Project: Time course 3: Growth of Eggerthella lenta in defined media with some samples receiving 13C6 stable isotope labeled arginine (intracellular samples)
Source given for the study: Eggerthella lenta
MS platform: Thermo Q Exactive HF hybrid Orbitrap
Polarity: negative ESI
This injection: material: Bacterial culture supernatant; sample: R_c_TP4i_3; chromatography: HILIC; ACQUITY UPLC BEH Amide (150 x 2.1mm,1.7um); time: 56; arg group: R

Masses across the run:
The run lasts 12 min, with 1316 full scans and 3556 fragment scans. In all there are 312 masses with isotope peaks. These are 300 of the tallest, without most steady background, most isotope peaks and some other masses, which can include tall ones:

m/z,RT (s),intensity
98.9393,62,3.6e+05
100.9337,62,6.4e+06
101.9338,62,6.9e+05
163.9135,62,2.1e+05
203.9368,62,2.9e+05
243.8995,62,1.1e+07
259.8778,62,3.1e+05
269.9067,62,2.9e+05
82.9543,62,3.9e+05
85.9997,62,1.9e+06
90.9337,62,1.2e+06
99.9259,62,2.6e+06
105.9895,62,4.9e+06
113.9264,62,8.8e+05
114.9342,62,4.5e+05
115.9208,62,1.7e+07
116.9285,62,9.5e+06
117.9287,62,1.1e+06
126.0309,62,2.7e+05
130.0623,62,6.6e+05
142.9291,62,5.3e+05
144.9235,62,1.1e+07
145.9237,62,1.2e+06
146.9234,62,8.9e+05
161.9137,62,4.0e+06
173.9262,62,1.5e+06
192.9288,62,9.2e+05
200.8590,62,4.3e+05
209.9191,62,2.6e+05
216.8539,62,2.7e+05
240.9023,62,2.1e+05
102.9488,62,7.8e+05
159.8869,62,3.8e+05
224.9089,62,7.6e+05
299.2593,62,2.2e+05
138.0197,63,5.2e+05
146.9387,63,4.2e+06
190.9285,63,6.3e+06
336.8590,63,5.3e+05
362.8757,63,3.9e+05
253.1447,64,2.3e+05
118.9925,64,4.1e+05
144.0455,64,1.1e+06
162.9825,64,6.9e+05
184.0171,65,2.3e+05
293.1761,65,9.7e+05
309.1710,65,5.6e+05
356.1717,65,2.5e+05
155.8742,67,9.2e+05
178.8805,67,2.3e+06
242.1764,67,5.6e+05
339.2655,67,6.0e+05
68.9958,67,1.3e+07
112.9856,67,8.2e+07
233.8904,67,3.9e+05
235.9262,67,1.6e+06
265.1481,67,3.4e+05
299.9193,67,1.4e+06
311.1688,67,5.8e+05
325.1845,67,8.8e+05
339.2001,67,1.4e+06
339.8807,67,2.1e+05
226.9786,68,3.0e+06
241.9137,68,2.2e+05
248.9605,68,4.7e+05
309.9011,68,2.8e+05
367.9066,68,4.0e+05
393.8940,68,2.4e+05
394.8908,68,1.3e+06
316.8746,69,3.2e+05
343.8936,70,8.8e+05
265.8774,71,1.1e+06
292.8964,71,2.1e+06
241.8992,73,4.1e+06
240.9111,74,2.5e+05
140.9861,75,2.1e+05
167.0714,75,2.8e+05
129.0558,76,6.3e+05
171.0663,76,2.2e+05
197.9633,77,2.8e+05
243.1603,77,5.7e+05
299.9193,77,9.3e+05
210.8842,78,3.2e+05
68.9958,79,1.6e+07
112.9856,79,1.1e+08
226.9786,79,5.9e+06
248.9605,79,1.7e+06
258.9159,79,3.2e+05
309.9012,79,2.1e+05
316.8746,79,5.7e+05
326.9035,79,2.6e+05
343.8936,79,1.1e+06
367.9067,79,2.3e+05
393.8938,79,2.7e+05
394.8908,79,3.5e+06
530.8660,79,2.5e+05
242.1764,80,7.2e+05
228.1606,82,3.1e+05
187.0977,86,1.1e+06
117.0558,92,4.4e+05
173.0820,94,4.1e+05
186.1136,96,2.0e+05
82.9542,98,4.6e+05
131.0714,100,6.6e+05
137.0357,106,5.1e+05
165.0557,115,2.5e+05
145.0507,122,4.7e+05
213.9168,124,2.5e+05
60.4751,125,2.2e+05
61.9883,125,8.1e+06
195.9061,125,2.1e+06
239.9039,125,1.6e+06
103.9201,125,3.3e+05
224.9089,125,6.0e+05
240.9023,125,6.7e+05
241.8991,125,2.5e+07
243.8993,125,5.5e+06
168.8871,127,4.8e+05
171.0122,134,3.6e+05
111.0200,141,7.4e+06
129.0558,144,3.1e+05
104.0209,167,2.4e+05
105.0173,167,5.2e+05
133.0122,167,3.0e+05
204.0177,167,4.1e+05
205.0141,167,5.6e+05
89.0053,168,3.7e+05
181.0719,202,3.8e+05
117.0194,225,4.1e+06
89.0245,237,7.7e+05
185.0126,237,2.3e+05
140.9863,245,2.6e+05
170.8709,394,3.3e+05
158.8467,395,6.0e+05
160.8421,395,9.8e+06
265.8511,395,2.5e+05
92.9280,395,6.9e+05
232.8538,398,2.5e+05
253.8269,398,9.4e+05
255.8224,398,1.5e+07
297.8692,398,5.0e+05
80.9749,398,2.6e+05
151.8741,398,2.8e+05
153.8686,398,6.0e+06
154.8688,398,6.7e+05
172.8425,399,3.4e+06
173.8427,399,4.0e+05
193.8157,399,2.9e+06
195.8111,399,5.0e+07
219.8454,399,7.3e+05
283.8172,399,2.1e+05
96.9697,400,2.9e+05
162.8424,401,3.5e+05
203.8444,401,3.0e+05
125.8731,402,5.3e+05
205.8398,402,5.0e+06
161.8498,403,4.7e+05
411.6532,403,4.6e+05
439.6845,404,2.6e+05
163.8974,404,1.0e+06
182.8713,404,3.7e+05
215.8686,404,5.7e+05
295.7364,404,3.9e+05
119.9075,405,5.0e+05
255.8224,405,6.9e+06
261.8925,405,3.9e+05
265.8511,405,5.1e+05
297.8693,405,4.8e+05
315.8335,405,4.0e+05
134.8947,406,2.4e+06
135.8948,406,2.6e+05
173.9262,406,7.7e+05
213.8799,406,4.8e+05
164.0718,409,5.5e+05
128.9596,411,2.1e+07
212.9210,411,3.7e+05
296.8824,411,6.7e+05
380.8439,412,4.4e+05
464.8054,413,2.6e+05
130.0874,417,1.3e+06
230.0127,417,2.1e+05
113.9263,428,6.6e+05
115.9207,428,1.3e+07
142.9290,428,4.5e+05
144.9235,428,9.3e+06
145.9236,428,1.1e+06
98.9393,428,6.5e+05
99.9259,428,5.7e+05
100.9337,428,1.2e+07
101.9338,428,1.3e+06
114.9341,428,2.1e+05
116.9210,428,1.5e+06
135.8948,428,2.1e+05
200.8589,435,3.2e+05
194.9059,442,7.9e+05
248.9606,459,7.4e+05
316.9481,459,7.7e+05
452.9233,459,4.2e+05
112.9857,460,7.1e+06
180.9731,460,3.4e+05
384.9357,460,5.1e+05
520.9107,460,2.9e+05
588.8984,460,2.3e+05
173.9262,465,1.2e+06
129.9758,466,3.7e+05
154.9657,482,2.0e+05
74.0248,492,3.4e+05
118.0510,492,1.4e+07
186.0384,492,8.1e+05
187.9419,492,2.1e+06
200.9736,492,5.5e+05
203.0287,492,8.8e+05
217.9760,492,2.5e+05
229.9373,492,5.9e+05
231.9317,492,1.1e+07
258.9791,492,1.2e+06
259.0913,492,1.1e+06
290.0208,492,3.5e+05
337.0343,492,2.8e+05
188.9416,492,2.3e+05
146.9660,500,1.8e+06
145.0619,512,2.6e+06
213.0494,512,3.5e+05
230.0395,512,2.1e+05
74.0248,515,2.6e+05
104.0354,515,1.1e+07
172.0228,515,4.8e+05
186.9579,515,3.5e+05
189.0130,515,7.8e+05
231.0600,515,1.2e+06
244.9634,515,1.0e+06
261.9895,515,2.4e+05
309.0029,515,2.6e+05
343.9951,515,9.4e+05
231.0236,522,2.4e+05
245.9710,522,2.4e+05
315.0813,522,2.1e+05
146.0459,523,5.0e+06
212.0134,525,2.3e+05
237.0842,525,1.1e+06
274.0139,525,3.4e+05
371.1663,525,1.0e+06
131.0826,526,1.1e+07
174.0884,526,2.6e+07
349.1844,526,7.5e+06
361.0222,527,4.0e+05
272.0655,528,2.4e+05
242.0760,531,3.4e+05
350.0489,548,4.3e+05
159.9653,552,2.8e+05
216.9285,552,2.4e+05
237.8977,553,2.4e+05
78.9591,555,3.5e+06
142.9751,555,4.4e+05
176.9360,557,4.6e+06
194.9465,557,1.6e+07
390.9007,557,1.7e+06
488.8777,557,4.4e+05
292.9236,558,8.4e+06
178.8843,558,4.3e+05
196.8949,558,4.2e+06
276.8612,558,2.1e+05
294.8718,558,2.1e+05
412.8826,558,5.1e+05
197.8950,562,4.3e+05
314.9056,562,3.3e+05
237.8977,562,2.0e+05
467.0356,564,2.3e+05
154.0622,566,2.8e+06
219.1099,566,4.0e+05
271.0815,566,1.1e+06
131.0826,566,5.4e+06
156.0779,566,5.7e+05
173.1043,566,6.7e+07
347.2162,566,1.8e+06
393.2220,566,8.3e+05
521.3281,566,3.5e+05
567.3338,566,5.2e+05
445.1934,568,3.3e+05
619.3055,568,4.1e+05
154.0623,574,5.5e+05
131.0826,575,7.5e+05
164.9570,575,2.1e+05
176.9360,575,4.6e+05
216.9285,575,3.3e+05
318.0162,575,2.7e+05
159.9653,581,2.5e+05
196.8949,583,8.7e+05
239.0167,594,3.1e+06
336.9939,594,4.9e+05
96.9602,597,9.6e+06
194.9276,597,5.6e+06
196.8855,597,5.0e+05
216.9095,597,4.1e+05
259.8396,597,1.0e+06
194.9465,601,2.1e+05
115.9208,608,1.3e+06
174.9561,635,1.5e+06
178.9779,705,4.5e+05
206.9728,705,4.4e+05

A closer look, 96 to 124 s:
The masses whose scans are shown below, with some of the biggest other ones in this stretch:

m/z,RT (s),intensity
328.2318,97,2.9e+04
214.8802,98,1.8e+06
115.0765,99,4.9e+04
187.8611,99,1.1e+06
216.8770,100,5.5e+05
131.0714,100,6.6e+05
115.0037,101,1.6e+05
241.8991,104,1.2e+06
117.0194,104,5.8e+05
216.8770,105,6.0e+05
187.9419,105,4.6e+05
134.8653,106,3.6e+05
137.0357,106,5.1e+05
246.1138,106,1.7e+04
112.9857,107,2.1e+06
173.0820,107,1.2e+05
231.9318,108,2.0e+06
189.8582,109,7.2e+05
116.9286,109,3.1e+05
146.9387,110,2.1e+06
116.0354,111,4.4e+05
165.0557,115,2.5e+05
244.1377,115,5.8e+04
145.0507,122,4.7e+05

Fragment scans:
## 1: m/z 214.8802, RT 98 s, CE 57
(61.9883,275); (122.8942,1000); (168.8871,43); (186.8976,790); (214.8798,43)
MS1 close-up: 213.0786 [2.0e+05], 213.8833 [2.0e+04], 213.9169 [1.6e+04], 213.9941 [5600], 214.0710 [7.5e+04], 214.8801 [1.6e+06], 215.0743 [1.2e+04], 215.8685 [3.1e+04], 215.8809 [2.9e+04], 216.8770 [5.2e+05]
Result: Reads as inorganic or metal-containing ion. (p = 0.80)

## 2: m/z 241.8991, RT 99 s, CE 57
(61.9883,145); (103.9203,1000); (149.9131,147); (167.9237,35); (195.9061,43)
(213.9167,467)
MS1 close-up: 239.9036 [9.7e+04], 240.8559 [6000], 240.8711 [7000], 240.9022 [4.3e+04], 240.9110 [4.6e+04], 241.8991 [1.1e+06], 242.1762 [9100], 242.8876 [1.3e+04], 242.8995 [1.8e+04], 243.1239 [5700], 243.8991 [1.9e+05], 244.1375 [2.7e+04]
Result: Reads as inorganic or metal-containing ion. (p = 0.80)

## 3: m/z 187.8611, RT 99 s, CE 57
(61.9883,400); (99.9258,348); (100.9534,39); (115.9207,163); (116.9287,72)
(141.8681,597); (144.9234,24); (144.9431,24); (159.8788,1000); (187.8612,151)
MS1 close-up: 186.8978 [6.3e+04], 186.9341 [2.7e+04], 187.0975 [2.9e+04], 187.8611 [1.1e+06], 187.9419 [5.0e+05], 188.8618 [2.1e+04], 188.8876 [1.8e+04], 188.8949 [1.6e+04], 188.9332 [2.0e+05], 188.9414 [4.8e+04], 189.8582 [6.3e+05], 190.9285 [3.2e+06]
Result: Reads as inorganic or metal-containing ion. (p = 0.80)

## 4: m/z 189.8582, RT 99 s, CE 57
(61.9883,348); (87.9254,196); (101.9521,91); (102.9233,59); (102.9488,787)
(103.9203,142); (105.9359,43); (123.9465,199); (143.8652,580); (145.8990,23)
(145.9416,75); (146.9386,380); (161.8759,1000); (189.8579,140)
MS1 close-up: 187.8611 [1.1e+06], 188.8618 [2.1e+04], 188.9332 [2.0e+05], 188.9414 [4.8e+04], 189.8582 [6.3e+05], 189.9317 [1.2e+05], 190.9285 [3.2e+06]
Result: Reads as inorganic or metal-containing ion. (p = 0.80)

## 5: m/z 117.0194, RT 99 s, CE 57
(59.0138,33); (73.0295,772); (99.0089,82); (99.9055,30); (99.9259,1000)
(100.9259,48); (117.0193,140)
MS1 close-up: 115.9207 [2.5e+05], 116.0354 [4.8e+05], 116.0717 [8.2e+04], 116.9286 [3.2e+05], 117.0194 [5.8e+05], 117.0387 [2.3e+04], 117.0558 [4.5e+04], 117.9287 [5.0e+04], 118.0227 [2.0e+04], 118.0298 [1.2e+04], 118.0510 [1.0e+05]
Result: Precursor loses CO2 to 73.0295. Likely Succinic acid, O=C(O)CCC(=O)O (C4H6O4, [M-H]-).

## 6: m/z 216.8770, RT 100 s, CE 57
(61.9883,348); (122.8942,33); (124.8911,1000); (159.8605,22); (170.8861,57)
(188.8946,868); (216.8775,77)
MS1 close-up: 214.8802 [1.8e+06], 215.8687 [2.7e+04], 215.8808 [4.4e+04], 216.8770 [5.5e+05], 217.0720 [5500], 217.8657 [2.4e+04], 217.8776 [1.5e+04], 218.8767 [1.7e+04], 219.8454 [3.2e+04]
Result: Reads as inorganic or metal-containing ion. (p = 0.80)

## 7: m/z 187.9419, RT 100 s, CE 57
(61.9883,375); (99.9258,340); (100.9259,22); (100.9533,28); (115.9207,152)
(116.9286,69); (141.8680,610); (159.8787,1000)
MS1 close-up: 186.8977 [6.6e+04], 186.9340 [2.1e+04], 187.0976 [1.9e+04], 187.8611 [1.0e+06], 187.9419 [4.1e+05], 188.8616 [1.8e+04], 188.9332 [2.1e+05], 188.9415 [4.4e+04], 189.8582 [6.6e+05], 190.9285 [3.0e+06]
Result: Reads as inorganic or metal-containing ion. (p = 0.80) The spectrum may be mixed.

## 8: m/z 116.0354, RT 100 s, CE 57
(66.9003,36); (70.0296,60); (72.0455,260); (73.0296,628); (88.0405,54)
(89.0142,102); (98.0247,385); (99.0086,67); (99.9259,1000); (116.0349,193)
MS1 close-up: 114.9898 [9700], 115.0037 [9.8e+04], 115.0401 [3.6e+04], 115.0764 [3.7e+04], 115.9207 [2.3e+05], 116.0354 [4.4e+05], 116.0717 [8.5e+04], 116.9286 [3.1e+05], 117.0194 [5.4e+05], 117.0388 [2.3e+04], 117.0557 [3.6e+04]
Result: Precursor loses H2O to 98.0247, HNCO to 73.0296, CO2 to 72.0455. Composition C4H6NO3-; not identified further. (p = 1.00)

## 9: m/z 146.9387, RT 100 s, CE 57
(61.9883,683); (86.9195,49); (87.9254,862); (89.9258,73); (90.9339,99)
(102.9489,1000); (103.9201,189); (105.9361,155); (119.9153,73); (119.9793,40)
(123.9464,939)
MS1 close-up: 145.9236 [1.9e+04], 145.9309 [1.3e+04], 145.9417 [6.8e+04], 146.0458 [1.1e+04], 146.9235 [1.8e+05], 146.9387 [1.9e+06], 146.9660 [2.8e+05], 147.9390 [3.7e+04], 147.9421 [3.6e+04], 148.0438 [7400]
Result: Reads as inorganic or metal-containing ion. (p = 0.80)

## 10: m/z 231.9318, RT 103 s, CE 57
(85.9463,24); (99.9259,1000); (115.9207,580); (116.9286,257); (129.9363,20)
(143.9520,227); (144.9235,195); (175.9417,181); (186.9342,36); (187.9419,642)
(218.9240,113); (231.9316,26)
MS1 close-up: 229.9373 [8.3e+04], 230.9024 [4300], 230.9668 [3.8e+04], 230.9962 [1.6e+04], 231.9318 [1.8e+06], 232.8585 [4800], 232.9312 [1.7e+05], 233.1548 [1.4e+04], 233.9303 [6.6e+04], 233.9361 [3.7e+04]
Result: Reads as inorganic or metal-containing ion. (p = 0.80)

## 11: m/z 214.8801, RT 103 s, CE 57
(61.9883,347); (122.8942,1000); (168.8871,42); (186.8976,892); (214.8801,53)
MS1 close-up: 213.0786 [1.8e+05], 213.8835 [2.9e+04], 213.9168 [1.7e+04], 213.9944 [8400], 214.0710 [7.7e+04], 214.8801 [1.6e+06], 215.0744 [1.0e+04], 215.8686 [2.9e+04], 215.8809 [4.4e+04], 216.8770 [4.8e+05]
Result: Reads as inorganic or metal-containing ion. (p = 0.80)

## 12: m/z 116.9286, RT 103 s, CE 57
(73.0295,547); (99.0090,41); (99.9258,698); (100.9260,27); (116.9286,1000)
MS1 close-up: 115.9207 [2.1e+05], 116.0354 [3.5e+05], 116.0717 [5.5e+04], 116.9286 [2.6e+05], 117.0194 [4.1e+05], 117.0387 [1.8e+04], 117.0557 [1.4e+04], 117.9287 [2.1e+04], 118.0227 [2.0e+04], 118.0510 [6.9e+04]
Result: Formula: undetermined. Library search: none. The spectrum may be mixed.

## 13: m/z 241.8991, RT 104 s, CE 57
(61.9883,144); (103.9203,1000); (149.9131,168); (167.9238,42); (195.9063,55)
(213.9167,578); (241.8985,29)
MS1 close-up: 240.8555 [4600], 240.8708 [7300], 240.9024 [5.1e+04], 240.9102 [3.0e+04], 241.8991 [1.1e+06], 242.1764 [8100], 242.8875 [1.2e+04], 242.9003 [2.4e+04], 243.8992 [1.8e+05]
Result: Reads as inorganic or metal-containing ion. (p = 0.80)

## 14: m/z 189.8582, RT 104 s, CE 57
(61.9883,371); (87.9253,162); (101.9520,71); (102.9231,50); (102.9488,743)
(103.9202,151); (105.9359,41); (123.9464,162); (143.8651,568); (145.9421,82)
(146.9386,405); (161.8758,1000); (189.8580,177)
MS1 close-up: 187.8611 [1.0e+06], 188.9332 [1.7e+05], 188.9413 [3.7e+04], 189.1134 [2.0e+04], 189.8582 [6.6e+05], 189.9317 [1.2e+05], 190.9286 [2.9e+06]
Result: Reads as inorganic or metal-containing ion. (p = 0.80)

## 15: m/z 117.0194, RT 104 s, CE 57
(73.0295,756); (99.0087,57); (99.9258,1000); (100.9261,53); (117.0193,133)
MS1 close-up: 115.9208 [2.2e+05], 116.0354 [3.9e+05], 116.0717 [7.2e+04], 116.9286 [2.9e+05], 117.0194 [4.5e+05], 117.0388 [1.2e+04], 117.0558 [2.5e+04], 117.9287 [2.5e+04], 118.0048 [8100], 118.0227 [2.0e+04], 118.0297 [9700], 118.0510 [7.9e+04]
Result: Precursor loses CO2 to 73.0295. Likely Succinic acid, O=C(O)CCC(=O)O (C4H6O4, [M-H]-).

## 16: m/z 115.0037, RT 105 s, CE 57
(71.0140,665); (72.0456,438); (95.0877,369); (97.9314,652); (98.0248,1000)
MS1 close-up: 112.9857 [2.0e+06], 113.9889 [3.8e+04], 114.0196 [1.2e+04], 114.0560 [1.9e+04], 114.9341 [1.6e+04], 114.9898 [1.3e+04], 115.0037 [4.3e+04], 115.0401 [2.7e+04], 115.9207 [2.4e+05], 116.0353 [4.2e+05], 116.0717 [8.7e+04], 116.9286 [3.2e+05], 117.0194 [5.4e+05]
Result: Precursor loses CO2 to 71.0140. Composition C4H3O4-; not identified further. Much of the strong signal is not assigned to this ion. The spectrum may be mixed.

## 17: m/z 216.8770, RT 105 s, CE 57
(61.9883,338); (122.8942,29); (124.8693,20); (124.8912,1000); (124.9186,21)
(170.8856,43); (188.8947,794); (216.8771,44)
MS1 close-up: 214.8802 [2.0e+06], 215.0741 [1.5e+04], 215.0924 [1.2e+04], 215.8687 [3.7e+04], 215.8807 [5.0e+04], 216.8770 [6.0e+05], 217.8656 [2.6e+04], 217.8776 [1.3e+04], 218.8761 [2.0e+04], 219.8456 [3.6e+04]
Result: Reads as inorganic or metal-containing ion. (p = 0.80)

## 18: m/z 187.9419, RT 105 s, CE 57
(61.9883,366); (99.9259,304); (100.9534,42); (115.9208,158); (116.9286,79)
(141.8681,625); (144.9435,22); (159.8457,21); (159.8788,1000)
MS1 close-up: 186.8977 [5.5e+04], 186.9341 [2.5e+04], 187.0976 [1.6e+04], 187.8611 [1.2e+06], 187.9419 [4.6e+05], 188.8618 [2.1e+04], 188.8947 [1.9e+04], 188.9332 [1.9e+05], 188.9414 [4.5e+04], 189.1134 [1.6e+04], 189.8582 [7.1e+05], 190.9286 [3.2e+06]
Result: Reads as inorganic or metal-containing ion. (p = 0.80) The spectrum may be mixed.

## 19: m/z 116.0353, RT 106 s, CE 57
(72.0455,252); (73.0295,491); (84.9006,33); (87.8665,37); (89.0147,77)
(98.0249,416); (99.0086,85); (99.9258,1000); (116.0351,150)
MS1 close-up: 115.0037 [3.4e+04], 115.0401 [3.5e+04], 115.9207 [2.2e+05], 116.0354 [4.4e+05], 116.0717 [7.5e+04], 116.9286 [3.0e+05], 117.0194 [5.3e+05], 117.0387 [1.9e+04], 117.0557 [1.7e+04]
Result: Precursor loses H2O to 98.0249, HNCO to 73.0295, CO2 to 72.0455. Composition C4H6NO3-; not identified further. (p = 1.00)

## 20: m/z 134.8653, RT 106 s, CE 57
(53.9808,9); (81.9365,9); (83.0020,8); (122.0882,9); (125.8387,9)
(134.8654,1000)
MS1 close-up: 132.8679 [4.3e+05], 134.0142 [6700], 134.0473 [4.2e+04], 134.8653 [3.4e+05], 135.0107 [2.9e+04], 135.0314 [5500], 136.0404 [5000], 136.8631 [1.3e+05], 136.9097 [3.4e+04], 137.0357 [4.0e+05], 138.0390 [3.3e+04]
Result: Reads as inorganic or metal-containing ion. (p = 0.65)

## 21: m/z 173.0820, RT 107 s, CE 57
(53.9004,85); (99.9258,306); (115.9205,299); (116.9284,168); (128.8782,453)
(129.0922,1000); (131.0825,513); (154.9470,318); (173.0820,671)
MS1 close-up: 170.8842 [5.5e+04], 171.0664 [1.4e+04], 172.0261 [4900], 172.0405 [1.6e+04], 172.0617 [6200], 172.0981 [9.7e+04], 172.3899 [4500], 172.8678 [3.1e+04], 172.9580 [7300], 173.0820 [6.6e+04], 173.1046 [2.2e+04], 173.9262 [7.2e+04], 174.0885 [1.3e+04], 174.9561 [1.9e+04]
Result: Precursor loses CO2 to 129.0922. Likely formula C8H14O4 ([M-H]-, ion C8H13O4-). Much of the strong signal is not assigned to this ion.

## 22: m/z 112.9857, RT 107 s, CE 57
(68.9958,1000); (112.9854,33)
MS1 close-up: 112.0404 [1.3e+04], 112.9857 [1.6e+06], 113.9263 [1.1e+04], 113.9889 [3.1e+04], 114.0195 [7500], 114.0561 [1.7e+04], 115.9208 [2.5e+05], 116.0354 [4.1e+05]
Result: Precursor loses CO2 to 68.9958. Likely Trifluoroacetic acid, O=C(O)C(F)(F)F (C2HF3O2, [M-H]-). (p = 0.72). Likely class: Carboxylic acids and derivatives. A better scan would help confirm this.
Possible structures for C2HF3O2 [M-H]- (probability): Trifluoroacetic acid, O=C(O)C(F)(F)F (0.72); something else (0.28)

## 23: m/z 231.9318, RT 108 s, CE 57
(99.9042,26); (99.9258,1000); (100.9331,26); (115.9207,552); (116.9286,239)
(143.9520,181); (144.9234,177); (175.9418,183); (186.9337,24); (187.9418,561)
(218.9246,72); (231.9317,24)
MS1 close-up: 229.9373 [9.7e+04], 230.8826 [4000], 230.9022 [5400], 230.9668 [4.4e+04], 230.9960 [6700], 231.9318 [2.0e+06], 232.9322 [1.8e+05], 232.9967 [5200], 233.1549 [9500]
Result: Reads as inorganic or metal-containing ion. (p = 0.80)

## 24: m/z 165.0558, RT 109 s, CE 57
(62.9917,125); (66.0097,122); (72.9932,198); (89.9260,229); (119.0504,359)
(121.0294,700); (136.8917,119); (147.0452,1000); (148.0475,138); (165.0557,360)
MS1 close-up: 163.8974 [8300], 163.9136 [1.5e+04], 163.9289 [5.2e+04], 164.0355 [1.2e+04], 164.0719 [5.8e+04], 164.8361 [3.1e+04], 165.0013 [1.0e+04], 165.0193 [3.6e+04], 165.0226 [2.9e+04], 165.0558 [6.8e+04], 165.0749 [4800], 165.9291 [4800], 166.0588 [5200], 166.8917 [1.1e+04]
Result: Composition C9H9O3-; not identified further. (p = 1.00)

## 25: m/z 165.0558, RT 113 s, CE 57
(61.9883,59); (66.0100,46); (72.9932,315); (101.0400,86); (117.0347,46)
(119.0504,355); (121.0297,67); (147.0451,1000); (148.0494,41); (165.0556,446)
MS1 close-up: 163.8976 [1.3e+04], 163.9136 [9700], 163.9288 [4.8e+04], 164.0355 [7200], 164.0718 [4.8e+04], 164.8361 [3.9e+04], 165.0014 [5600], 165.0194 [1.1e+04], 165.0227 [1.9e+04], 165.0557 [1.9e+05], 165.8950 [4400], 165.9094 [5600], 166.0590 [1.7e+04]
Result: [M-H]-, C9H10O3, O=C(O)C(O)Cc1ccccc1, 3-phenyllactic acid [level 2]. Compound class: Phenylpropanoids and polyketides > Phenylpropanoic acids.

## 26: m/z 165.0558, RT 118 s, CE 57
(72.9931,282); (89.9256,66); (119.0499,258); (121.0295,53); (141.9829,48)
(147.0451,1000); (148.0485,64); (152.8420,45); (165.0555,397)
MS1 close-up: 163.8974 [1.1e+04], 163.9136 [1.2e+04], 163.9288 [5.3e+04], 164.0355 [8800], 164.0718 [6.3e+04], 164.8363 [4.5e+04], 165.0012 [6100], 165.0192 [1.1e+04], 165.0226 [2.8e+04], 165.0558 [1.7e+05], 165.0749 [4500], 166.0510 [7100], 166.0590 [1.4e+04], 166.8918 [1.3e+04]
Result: Composition C9H9O3-; not identified further. (p = 1.00)

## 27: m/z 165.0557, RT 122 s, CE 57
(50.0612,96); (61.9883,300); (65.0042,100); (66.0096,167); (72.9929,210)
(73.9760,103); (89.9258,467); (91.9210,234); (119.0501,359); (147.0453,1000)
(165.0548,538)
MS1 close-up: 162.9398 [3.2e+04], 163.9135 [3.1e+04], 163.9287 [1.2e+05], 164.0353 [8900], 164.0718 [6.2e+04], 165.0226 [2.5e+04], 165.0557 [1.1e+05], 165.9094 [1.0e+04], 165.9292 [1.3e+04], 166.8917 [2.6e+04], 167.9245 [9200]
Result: Composition C9H9O3-; not identified further. (p = 1.00)

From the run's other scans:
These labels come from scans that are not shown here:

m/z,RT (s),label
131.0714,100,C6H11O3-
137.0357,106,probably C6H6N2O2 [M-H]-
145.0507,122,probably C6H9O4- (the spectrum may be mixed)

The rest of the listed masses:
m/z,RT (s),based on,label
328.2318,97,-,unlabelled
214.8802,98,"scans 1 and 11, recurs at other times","probably an inorganic or metal-containing ion (perhaps background, or a peak's tail)"
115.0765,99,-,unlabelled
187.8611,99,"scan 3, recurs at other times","probably an inorganic or metal-containing ion (perhaps background, or a peak's tail)"
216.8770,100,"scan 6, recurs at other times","probably an inorganic or metal-containing ion (perhaps background, or a peak's tail)"
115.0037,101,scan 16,probably C4H3O4- (the spectrum may be mixed)
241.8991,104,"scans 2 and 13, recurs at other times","probably an inorganic or metal-containing ion (perhaps background, or a peak's tail)"
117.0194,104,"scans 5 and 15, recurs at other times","likely Succinic acid, C4H6O4 [M-H]- (perhaps background, or a peak's tail)"
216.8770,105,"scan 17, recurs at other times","probably an inorganic or metal-containing ion (perhaps background, or a peak's tail)"
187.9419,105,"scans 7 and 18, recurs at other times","probably an inorganic or metal-containing ion (perhaps background, or a peak's tail)"
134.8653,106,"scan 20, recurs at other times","probably an inorganic or metal-containing ion (perhaps background, or a peak's tail)"
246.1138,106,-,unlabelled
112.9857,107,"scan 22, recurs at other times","likely Trifluoroacetic acid, C2HF3O2 [M-H]-, usually a lab contaminant (perhaps background, or a peak's tail)"
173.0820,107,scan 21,probably C8H14O4 [M-H]- (the spectrum may be mixed)
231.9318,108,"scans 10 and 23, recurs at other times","probably an inorganic or metal-containing ion (perhaps background, or a peak's tail)"
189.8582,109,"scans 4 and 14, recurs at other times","probably an inorganic or metal-containing ion (perhaps background, or a peak's tail)"
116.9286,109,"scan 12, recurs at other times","unlabelled (perhaps background, or a peak's tail)"
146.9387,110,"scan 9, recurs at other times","probably an inorganic or metal-containing ion (perhaps background, or a peak's tail)"
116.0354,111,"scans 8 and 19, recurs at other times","C4H6NO3- (perhaps background, or a peak's tail)"
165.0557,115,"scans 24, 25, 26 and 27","putatively 3-phenyllactic acid, C9H10O3 [M-H]-"
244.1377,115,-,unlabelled